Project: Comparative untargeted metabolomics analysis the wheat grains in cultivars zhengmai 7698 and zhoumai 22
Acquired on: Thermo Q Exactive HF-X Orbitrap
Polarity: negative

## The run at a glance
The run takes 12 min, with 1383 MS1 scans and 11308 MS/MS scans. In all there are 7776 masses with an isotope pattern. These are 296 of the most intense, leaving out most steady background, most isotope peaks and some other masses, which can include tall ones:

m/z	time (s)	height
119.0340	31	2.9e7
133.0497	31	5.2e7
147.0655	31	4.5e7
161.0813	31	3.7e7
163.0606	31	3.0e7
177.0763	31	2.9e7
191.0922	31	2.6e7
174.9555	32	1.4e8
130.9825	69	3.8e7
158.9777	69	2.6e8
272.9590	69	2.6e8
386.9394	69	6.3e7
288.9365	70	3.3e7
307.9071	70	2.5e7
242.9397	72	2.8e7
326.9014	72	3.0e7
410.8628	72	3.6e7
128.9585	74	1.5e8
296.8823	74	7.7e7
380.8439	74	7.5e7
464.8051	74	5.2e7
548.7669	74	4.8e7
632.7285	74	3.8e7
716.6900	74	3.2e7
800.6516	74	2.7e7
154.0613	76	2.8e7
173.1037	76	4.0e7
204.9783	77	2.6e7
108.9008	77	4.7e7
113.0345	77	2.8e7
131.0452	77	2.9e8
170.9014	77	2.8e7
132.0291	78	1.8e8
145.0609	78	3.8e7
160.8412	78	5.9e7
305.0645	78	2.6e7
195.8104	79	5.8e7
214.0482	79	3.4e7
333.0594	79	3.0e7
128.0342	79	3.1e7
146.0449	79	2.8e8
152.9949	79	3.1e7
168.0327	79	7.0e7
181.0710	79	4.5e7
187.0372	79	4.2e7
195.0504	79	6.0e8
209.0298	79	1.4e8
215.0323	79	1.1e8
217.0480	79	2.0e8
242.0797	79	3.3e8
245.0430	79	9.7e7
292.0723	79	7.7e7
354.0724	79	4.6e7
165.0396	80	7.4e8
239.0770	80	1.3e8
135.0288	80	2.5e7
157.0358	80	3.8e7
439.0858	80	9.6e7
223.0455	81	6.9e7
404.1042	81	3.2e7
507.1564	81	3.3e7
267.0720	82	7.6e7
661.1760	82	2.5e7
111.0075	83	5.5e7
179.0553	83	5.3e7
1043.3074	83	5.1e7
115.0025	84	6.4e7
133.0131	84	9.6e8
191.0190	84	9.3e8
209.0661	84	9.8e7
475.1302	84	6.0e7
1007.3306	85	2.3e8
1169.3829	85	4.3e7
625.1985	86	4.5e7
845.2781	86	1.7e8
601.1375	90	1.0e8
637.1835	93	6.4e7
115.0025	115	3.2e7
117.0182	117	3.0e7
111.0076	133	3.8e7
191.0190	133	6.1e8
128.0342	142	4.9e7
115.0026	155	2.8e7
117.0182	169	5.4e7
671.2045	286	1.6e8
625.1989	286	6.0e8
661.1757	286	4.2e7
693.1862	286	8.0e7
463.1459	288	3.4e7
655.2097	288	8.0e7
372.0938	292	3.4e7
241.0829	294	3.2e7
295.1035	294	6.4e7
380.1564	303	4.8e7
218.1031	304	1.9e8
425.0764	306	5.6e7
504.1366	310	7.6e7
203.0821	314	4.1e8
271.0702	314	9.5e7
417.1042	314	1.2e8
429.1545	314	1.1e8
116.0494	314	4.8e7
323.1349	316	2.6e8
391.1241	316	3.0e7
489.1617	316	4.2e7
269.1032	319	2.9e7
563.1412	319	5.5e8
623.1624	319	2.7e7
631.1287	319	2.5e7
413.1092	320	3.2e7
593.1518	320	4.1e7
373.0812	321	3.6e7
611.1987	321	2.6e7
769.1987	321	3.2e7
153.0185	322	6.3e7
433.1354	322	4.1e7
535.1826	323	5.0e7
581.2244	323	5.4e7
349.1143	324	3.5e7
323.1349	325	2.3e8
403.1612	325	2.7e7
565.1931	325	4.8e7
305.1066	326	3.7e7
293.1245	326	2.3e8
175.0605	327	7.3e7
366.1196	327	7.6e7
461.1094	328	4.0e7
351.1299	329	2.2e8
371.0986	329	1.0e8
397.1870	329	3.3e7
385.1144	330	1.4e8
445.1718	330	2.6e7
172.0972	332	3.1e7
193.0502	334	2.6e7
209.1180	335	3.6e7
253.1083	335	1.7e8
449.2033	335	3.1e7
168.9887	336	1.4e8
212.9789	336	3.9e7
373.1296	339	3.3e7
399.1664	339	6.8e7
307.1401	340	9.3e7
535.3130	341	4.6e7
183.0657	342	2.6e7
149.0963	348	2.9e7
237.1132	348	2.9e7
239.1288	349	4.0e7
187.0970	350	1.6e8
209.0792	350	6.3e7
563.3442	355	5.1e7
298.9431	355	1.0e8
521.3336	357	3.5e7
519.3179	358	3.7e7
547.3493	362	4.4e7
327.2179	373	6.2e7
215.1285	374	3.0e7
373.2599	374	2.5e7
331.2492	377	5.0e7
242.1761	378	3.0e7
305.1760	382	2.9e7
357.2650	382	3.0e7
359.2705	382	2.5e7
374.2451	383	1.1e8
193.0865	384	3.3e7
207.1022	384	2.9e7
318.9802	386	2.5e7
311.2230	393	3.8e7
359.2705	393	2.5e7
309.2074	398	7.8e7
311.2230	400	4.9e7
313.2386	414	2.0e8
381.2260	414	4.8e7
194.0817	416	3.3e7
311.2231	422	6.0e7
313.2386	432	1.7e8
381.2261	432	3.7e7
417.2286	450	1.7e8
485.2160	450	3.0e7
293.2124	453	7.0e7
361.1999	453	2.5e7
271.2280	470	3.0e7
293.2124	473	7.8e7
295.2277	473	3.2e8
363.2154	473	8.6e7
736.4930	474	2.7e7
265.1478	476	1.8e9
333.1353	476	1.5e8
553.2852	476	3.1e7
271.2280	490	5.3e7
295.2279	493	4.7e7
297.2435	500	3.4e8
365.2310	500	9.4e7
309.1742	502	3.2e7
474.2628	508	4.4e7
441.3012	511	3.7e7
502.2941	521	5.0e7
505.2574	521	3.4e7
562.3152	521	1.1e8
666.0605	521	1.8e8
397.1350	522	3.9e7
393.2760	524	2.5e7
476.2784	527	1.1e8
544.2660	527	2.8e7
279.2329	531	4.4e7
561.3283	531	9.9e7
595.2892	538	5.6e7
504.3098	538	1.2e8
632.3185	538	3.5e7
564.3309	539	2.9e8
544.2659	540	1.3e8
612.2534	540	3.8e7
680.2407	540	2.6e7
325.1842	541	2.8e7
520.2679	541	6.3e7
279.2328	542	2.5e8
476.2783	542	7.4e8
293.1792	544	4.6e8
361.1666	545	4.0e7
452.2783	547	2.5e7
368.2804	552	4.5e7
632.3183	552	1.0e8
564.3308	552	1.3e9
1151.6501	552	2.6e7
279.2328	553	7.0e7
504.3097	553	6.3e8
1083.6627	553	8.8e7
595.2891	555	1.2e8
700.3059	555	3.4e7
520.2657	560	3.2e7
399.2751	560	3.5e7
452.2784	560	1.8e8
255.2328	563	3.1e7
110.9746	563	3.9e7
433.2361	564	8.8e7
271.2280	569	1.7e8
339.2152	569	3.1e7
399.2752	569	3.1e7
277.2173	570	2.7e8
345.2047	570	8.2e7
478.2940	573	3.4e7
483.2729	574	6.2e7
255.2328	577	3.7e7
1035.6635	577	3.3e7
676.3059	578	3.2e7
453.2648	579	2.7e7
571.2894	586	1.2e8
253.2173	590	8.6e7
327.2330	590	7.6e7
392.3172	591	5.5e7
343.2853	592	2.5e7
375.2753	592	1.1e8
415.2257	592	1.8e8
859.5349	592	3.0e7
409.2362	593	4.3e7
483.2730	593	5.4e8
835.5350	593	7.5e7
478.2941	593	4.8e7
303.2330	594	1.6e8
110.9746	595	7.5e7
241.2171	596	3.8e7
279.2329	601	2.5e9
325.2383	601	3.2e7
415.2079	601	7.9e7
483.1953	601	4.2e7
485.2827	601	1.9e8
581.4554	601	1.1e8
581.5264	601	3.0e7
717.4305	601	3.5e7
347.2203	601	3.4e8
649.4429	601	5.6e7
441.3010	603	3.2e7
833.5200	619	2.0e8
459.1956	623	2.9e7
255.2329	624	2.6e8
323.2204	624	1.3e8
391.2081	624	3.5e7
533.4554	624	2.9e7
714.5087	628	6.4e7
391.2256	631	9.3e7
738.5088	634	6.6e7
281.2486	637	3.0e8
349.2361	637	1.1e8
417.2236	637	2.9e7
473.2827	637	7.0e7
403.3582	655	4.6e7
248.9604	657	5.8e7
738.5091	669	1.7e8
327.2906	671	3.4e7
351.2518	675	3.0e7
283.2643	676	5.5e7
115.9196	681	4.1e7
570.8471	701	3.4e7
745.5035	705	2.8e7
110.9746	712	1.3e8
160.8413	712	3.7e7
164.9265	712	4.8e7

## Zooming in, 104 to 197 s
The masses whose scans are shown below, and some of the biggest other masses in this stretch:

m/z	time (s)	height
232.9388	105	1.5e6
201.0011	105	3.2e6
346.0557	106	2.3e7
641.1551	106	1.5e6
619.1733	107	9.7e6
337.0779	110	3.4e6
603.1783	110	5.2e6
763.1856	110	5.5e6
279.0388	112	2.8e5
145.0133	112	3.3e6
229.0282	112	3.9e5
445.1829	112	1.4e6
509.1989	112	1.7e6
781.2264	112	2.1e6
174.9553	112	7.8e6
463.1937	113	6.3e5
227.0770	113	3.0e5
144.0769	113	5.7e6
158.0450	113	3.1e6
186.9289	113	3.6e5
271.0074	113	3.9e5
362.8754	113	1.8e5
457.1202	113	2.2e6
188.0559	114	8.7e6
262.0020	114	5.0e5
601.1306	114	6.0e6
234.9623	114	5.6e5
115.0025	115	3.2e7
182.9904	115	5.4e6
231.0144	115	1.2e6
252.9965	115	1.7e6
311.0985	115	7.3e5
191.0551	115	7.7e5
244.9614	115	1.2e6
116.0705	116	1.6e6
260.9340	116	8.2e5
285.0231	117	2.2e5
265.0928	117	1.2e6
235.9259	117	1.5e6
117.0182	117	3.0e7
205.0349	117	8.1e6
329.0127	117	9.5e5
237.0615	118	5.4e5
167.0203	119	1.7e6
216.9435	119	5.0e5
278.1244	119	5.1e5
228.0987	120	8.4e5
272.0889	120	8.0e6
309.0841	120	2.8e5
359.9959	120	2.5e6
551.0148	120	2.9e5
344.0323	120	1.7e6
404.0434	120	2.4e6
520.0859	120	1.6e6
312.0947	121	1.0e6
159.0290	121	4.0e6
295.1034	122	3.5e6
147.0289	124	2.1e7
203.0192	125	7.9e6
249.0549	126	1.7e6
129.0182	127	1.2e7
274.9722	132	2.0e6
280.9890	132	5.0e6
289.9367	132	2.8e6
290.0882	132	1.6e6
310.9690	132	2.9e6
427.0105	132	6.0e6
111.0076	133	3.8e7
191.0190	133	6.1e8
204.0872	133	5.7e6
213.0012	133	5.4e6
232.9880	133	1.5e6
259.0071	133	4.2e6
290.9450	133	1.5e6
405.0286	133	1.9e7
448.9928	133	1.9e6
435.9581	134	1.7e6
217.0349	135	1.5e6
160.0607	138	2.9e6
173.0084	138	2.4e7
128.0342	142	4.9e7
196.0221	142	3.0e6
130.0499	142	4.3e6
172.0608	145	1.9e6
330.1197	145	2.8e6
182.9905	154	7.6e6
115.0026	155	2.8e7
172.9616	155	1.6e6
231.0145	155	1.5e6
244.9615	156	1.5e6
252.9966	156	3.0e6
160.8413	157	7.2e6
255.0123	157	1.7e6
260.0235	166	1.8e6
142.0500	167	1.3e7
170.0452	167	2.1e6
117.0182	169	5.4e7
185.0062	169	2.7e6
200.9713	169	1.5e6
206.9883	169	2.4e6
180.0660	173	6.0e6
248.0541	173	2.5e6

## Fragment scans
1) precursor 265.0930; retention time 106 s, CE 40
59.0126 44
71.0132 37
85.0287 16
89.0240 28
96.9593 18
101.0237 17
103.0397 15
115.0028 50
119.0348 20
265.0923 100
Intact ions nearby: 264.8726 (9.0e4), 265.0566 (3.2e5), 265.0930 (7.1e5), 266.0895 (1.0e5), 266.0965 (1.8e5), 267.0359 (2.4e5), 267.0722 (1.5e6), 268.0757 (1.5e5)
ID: Likely formula C10H18O8 ([M-H]-, ion C10H17O8-).
Annotated peaks:
- 265.0923 = C10H17O8- (precursor)
- 119.0348 = C4H7O4-
- 115.0028 = C4H3O4-
- 103.0397 = C4H7O3-
- 101.0237 = C4H5O3-
- 89.0240 = C3H5O3-
- 85.0287 = C4H5O2-
- 71.0132 = C3H3O2-
- 59.0126 = C2H3O2-

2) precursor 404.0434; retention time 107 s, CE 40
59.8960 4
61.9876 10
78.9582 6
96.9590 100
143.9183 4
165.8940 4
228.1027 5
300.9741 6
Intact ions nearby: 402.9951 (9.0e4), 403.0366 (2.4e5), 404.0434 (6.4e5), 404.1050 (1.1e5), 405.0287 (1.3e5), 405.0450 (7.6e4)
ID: Likely inorganic or metal-containing ion.

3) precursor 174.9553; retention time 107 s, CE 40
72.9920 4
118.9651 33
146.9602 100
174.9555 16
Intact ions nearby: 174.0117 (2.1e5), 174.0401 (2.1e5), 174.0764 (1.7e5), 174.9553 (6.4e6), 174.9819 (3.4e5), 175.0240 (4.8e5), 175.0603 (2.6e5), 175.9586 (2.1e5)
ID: Likely calcium adduct ion: CaC3H3O6-.

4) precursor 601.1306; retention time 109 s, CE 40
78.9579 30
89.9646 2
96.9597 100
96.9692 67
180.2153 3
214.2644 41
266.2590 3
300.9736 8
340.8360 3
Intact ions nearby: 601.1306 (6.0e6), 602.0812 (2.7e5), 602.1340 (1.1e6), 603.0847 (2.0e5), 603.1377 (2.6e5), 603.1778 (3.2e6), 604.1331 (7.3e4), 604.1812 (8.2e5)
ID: Likely inorganic or metal-containing ion.

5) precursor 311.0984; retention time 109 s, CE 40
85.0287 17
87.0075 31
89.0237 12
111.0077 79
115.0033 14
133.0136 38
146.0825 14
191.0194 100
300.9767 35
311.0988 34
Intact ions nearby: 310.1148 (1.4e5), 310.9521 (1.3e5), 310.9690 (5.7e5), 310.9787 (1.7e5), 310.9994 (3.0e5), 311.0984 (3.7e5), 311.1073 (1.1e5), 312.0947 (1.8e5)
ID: The ion is C11H19O10-.
Annotated peaks:
- 311.0988 = C11H19O10- (precursor)
- 191.0194 = C6H7O7-
- 133.0136 = C4H5O5-
- 115.0033 = C4H3O4-
- 111.0077 = C5H3O3-
- 89.0237 = C3H5O3-
- 87.0075 = C3H3O3-
- 85.0287 = C4H5O2-

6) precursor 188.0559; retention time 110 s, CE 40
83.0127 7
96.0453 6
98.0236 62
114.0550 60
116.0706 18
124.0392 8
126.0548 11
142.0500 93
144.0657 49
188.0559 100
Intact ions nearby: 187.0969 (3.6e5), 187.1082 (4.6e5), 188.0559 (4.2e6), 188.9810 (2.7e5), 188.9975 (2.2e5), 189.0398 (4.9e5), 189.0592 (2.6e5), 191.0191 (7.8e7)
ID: The ion is C7H10NO5-.
Annotated peaks:
- 188.0559 = C7H10NO5- (precursor)
- 144.0657 = C6H10NO3-
- 142.0500 = C6H8NO3-
- 126.0548 = C6H8NO2-
- 124.0392 = C6H6NO2-
- 116.0706 = C5H10NO2-
- 114.0550 = C5H8NO2-
- 98.0236 = C4H4NO2-
- 96.0453 = C5H6NO-
- 83.0127 = C4H3O2-

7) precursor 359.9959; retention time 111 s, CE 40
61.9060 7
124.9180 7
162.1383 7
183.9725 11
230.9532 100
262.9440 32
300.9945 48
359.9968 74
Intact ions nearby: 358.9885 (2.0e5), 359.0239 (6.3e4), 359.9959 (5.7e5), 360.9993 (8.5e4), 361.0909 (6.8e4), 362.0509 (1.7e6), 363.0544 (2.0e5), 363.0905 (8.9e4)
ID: Likely inorganic or metal-containing ion.

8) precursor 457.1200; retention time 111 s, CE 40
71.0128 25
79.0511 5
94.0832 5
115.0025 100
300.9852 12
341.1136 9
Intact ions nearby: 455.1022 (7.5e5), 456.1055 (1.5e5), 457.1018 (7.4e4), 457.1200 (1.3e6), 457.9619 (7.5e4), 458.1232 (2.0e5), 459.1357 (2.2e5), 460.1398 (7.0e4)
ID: Likely formula C16H26O15 ([M-H]-, ion C16H25O15-).
Annotated peaks:
- 115.0025 = C4H3O4-
- 71.0128 = C3H3O2-
Structure candidates for C16H26O15 [M-H]-, most likely first:
- O=C(O)CC(O)C(=O)OCC1OC(OC2(CO)OC(CO)C(O)C2O)C(O)C(O)C1O (in silico) (0.07)
- O=C(O)CC(OCC1OC(OC2(CO)OC(CO)C(O)C2O)C(O)C(O)C1O)C(=O)O (in silico) (0.06)
- O=C(O)CC(O)C(=O)OCC1(OC2OC(CO)C(O)C(O)C2O)OC(CO)C(O)C1O (0.06)
- not listed (0.81)

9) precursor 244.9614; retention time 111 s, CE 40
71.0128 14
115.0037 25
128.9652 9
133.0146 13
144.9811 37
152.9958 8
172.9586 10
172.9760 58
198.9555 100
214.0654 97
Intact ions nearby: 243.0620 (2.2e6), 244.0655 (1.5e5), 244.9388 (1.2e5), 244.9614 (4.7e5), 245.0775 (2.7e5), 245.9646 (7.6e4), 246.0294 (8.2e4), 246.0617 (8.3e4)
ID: Likely inorganic or metal-containing ion. The spectrum may be mixed.

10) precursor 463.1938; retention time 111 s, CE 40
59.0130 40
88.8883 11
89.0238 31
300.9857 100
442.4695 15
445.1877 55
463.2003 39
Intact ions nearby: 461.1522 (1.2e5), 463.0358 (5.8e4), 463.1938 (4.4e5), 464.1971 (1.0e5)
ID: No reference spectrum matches. No confident formula.

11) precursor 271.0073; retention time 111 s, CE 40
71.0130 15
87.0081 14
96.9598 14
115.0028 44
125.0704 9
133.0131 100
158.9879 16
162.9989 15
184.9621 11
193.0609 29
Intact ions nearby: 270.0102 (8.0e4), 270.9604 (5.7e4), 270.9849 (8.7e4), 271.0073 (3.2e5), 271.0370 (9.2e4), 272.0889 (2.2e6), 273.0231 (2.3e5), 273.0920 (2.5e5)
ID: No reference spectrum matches. No confident formula.

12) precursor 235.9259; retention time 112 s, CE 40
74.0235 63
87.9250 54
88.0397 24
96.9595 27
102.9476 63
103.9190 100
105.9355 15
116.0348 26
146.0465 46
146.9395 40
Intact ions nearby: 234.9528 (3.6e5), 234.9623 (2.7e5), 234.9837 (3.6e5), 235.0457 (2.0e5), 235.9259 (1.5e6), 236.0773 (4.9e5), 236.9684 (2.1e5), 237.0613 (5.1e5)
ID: Likely inorganic or metal-containing ion. A better scan would help confirm this.

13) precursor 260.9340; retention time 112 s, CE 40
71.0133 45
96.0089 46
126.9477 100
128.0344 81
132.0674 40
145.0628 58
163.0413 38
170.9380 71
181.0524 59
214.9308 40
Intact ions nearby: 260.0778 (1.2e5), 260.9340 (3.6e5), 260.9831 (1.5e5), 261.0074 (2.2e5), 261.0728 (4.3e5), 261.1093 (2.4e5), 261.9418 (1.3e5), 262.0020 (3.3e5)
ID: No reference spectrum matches. No confident formula. The spectrum may be mixed.

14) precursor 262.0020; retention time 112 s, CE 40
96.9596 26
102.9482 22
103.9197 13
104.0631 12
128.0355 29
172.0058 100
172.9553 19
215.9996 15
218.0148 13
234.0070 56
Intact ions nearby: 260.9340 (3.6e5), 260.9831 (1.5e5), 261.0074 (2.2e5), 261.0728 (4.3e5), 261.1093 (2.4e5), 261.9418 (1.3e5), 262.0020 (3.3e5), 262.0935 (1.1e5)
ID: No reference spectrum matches. Candidate ion formulas, none certain: C8H8NO7S- 0.63. If right, neutral C8H9NO7S, [M-H]-. Under C8H8NO7S-: assigned ions: 234.0070 C7H8NO6S-, 172.0058 C6H6NO3S-, 128.0355 C5H6NO3-, 96.9596 HO4S-.

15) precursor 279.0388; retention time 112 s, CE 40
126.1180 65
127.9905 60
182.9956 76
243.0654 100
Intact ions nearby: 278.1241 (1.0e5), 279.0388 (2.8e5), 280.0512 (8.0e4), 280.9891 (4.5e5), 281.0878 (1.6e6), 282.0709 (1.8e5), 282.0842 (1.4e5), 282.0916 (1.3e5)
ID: Tentative composition C9H12ClN2O6-.

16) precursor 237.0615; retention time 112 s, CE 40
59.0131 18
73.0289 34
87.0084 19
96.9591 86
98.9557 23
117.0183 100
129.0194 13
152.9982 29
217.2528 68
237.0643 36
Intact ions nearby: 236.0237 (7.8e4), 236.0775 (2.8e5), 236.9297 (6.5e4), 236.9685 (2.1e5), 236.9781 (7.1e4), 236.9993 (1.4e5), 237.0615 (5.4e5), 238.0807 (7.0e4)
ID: Tentative composition C8H13O8-. This ion alone may not settle the call.

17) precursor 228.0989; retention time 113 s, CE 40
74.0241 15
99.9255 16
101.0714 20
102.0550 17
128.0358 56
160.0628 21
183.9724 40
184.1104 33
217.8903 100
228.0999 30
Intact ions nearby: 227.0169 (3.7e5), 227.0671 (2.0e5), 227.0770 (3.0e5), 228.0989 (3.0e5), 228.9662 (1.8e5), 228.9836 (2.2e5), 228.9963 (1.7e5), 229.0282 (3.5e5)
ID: The ion is C9H14N3O4-. A better scan would help confirm this.

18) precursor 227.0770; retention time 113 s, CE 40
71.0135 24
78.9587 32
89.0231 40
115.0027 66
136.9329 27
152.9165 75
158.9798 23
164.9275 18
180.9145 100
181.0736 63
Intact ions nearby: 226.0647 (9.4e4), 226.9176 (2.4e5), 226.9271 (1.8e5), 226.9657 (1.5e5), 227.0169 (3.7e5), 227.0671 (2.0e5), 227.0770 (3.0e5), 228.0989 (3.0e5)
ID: The ion is C7H15O8-. Some main peaks are unassigned, so the spectrum may be mixed. The spectrum may be mixed.

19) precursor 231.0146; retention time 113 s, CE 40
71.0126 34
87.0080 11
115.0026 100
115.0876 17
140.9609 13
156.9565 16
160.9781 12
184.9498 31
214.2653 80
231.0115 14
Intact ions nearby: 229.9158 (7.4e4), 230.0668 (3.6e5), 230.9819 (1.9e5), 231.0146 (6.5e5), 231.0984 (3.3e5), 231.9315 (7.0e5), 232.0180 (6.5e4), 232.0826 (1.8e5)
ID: The ion at 115.0026 would be the monomer if this is a proton-bound dimer. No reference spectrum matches. No confident formula. The spectrum may be mixed.

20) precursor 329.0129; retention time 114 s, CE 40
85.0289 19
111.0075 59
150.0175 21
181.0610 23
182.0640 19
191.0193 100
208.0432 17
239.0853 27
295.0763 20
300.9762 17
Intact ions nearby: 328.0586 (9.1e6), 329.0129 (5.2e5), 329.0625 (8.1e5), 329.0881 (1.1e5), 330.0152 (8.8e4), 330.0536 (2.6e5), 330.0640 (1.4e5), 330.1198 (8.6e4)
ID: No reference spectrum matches. No confident formula. The spectrum may be mixed.

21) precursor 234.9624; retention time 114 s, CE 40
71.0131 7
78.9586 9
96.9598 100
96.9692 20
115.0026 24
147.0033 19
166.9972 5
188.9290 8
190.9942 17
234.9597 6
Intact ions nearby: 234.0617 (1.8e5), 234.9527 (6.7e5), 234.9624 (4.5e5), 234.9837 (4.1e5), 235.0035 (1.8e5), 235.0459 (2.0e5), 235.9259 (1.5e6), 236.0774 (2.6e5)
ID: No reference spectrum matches. No confident formula. The spectrum may be mixed.

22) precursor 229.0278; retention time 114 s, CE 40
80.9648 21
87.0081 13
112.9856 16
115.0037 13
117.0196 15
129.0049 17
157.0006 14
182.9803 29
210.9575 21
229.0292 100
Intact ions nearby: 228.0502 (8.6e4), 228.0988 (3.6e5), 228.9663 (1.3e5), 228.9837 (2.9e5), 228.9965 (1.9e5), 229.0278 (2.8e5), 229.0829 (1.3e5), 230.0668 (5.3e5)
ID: Likely magnesium adduct ion: MgC12H10OCl-. The spectrum may be mixed.

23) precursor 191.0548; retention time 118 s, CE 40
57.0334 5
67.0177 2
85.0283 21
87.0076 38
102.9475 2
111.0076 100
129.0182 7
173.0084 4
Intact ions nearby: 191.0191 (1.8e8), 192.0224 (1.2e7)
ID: The ion is C7H11O6-.
Annotated peaks:
- 129.0182 = C5H5O4-
- 111.0076 = C5H3O3-
- 87.0076 = C3H3O3-
- 85.0283 = C4H5O2-
- 57.0334 = C3H5O-

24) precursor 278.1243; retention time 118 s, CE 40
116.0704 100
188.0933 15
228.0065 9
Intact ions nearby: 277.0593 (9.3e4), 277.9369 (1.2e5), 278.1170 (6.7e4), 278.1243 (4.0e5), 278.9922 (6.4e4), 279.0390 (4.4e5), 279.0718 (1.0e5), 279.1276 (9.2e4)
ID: The ion is C11H20NO7-.
Annotated peaks:
- 116.0704 = C5H10NO2-
Structure candidates for C11H21NO7 [M-H]-, most likely first:
- CC(C)C(NCC(=O)C(O)C(O)C(O)CO)C(=O)O (0.37)
- Fructosyl valine, CC(C)C(NC1(CO)OC(CO)C(O)C1O)C(=O)O (0.07)
- N-(1-Deoxy-1-fructosyl)valine, CC(C)C(NCC1(O)OC(CO)C(O)C1O)C(=O)O (0.07)
- not listed (0.49)

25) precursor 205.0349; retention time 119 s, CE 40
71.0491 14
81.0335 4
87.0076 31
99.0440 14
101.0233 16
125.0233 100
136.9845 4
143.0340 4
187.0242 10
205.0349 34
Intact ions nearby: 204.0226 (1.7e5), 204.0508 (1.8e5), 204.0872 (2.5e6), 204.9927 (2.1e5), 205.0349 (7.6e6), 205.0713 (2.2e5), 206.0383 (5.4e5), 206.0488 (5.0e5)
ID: 2-methylcitrate, C7H10O7, [M-H]-, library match (level 2). SMILES CC(C(=O)O)C(O)(CC(=O)O)C(=O)O.
Annotated peaks:
- 205.0349 = C7H9O7- (precursor)
- 187.0242 = C7H7O6-
- 143.0340 = C6H7O4-
- 125.0233 = C6H5O3-
- 101.0233 = C4H5O3-
- 99.0440 = C5H7O2-
- 87.0076 = C3H3O3-
- 81.0335 = C5H5O-
- 71.0491 = C4H7O-

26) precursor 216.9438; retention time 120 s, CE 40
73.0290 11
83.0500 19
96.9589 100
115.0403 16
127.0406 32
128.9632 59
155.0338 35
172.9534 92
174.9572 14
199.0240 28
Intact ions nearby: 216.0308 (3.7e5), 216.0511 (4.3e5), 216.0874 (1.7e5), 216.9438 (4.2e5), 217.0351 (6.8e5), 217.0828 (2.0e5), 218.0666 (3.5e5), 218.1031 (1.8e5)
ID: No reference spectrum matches. No confident formula. Precursor loses CO2 to 172.9534. The spectrum may be mixed.

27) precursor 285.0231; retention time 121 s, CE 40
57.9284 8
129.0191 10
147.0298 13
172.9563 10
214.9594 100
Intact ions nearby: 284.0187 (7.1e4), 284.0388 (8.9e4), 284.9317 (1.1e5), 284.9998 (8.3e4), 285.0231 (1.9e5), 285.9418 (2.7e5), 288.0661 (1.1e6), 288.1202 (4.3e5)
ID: Likely inorganic or metal-containing ion. The spectrum may be mixed.

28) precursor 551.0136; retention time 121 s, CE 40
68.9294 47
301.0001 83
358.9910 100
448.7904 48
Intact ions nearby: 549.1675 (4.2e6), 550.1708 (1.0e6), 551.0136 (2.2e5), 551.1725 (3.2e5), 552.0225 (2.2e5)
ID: Tentative composition C22H15O15S-. The spectrum may be mixed.

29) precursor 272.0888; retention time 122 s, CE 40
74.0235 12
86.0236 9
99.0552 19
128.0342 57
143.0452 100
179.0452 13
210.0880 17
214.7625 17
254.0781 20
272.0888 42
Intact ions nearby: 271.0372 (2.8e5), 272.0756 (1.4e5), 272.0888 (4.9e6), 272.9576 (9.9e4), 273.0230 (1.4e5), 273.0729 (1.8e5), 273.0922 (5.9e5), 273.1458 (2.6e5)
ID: The ion is C10H14N3O6-. Class: Carboxylic acids and derivatives.
Annotated peaks:
- 272.0888 = C10H14N3O6- (precursor)
- 210.0880 = C9H12N3O3-
- 179.0452 = C8H7N2O3-
- 143.0452 = C5H7N2O3-
- 128.0342 = C5H6NO3-
- 99.0552 = C4H7N2O-
- 86.0236 = C3H4NO2-
- 74.0235 = C2H4NO2-

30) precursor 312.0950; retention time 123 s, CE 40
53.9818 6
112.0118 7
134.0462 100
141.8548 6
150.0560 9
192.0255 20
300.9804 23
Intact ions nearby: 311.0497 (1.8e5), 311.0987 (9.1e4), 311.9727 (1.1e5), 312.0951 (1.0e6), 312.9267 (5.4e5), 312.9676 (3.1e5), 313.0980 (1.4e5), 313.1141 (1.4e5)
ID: The ion is C11H14N5O6-.
Annotated peaks:
- 192.0255 = C4H6N3O6-
- 150.0560 = C8H8NO2-
- 134.0462 = C5H4N5-

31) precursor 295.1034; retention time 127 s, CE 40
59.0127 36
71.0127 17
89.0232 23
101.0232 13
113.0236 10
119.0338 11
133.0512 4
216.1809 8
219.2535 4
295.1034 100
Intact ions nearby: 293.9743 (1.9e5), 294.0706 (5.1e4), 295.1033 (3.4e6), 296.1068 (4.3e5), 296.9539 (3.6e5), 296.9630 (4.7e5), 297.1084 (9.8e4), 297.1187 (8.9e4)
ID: Likely formula C11H20O9 ([M-H]-, ion C11H19O9-).
Annotated peaks:
- 295.1034 = C11H19O9- (precursor)
- 119.0338 = C4H7O4-
- 113.0236 = C5H5O3-
- 101.0232 = C4H5O3-
- 89.0232 = C3H5O3-
- 71.0127 = C3H3O2-
- 59.0127 = C2H3O2-

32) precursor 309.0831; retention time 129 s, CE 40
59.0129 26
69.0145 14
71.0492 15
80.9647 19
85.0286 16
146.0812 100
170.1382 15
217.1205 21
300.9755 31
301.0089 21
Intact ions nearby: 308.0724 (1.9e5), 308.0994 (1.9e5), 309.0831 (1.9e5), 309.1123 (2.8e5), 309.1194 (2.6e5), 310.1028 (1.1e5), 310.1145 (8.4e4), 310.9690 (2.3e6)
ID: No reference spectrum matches. No confident formula. The spectrum may be mixed.

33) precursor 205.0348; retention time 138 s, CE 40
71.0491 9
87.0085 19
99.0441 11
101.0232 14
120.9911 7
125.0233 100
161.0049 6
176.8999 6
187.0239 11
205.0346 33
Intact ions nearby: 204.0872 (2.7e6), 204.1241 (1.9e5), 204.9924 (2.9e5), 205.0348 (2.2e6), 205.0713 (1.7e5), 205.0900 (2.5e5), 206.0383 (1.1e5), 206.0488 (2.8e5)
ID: The ion is C7H9O7-.
Annotated peaks:
- 205.0346 = C7H9O7- (precursor)
- 187.0239 = C7H7O6-
- 125.0233 = C6H5O3-
- 101.0232 = C4H5O3-
- 99.0441 = C5H7O2-
- 87.0085 = C3H3O3-
- 71.0491 = C4H7O-

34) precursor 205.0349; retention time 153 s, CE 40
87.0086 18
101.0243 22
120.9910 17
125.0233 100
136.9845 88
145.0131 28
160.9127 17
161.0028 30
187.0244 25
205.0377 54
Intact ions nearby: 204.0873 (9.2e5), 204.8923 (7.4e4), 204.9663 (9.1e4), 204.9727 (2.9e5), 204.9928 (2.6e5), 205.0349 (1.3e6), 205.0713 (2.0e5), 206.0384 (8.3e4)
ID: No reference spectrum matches. No confident formula. Precursor loses C2H4O2 to 145.0131.

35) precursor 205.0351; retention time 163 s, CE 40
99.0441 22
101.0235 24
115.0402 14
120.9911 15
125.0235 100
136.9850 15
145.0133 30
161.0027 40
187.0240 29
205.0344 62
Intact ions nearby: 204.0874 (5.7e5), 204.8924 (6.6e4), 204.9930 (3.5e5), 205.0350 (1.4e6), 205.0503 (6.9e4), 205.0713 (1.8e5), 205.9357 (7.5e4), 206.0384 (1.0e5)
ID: The ion is C7H9O7-.
Annotated peaks:
- 205.0344 = C7H9O7- (precursor)
- 187.0240 = C7H7O6-
- 145.0133 = C5H5O5-
- 125.0235 = C6H5O3-
- 115.0402 = C5H7O3-
- 101.0235 = C4H5O3-
- 99.0441 = C5H7O2-

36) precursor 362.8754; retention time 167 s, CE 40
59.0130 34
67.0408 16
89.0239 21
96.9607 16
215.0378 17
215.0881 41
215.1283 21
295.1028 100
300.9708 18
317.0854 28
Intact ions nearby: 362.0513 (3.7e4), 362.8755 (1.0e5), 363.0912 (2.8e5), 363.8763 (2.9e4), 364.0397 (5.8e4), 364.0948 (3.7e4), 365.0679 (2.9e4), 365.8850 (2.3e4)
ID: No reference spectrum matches. No confident formula. The spectrum may be mixed.

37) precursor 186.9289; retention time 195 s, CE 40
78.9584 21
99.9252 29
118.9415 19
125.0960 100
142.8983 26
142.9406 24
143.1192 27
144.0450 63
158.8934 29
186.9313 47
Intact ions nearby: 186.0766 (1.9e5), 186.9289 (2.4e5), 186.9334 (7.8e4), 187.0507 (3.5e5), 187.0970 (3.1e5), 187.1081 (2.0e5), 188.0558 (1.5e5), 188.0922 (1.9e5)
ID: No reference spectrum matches. No confident formula. The spectrum may be mixed.

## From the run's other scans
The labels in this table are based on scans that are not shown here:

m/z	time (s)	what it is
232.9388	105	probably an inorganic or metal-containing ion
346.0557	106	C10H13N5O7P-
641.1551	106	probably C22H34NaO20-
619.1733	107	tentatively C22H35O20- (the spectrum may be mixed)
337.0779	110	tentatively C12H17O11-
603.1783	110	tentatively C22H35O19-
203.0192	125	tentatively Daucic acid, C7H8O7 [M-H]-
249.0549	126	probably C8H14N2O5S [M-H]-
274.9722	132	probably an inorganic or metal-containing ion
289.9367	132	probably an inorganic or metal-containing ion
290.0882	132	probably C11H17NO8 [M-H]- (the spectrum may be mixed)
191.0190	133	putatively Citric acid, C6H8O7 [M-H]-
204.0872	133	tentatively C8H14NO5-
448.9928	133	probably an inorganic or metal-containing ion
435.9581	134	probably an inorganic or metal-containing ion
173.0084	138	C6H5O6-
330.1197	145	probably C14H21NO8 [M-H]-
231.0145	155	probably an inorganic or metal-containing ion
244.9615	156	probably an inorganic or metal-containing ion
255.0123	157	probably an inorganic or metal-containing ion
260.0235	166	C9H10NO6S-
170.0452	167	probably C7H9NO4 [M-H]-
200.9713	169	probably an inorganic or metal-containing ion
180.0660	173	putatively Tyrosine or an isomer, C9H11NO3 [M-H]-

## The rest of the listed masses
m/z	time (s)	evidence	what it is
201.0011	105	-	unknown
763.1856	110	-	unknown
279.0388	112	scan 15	tentatively C9H12ClN2O6-
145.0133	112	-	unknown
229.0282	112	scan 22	probably a magnesium adduct ion
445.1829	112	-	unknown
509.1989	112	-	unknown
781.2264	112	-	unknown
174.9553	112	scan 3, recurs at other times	probably a calcium adduct ion (perhaps background, or a peak's tail)
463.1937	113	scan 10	unknown
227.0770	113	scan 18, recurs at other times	probably C7H15O8- (the spectrum may be mixed) (perhaps background, or a peak's tail)
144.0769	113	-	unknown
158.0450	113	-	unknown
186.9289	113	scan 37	unknown
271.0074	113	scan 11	unknown
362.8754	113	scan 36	unknown
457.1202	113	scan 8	probably C16H26O15 [M-H]-
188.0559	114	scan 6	C7H10NO5-
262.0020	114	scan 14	unknown
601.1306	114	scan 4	probably an inorganic or metal-containing ion
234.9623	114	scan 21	unknown
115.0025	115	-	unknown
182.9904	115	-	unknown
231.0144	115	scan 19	unknown
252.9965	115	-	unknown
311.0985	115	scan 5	C11H19O10-
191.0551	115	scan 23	C7H11O6-
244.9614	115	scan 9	probably an inorganic or metal-containing ion
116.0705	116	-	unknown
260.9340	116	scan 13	unknown
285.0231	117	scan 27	probably an inorganic or metal-containing ion
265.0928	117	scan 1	probably C10H18O8 [M-H]-
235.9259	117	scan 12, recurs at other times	probably an inorganic or metal-containing ion (perhaps background, or a peak's tail)
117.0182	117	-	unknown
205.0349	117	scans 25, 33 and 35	putatively 2-methylcitrate, C7H10O7 [M-H]-
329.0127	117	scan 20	unknown
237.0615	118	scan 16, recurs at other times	tentatively C8H13O8- (perhaps background, or a peak's tail)
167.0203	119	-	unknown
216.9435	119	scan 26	unknown
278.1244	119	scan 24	C11H20NO7-
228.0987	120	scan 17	probably C9H14N3O4-
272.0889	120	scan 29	C10H14N3O6-
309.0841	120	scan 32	unknown
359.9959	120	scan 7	probably an inorganic or metal-containing ion
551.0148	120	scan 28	tentatively C22H15O15S- (the spectrum may be mixed)
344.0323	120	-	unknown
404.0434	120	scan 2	probably an inorganic or metal-containing ion
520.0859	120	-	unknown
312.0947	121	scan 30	C11H14N5O6-
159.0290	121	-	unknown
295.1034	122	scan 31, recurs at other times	probably C11H20O9 [M-H]- (perhaps background, or a peak's tail)
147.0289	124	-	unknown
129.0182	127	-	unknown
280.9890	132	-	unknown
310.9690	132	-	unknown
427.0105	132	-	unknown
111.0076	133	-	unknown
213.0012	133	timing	probably [M+Na-2H]- of the molecule that gives 191.0190 (putatively Citric acid)
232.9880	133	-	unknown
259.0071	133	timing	probably [M-H+HCOONa]- of the molecule that gives 191.0190 (putatively Citric acid)
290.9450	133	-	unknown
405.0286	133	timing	probably [2M+Na-2H]- of the molecule that gives 191.0190 (putatively Citric acid)
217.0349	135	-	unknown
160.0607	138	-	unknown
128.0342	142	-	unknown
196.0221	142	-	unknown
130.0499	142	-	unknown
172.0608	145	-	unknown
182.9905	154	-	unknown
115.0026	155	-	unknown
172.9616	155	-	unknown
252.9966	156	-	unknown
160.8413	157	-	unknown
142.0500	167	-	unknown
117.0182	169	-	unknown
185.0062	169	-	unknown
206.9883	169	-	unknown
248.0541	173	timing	probably [M-H+HCOONa]- of the molecule that gives 180.0660 (putatively Tyrosine or an isomer)

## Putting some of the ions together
- At 133 s, 4 masses probably come from one molecule, putatively Citric acid (C6H8O7): 191.0190 [M-H]-, 213.0012 [M+Na-2H]-, 259.0071 [M-H+HCOONa]- and 405.0286 [2M+Na-2H]-.
- At 173 s, 2 masses probably come from one molecule, putatively Tyrosine or an isomer (C9H11NO3): 180.0660 [M-H]- and 248.0541 [M-H+HCOONa]-.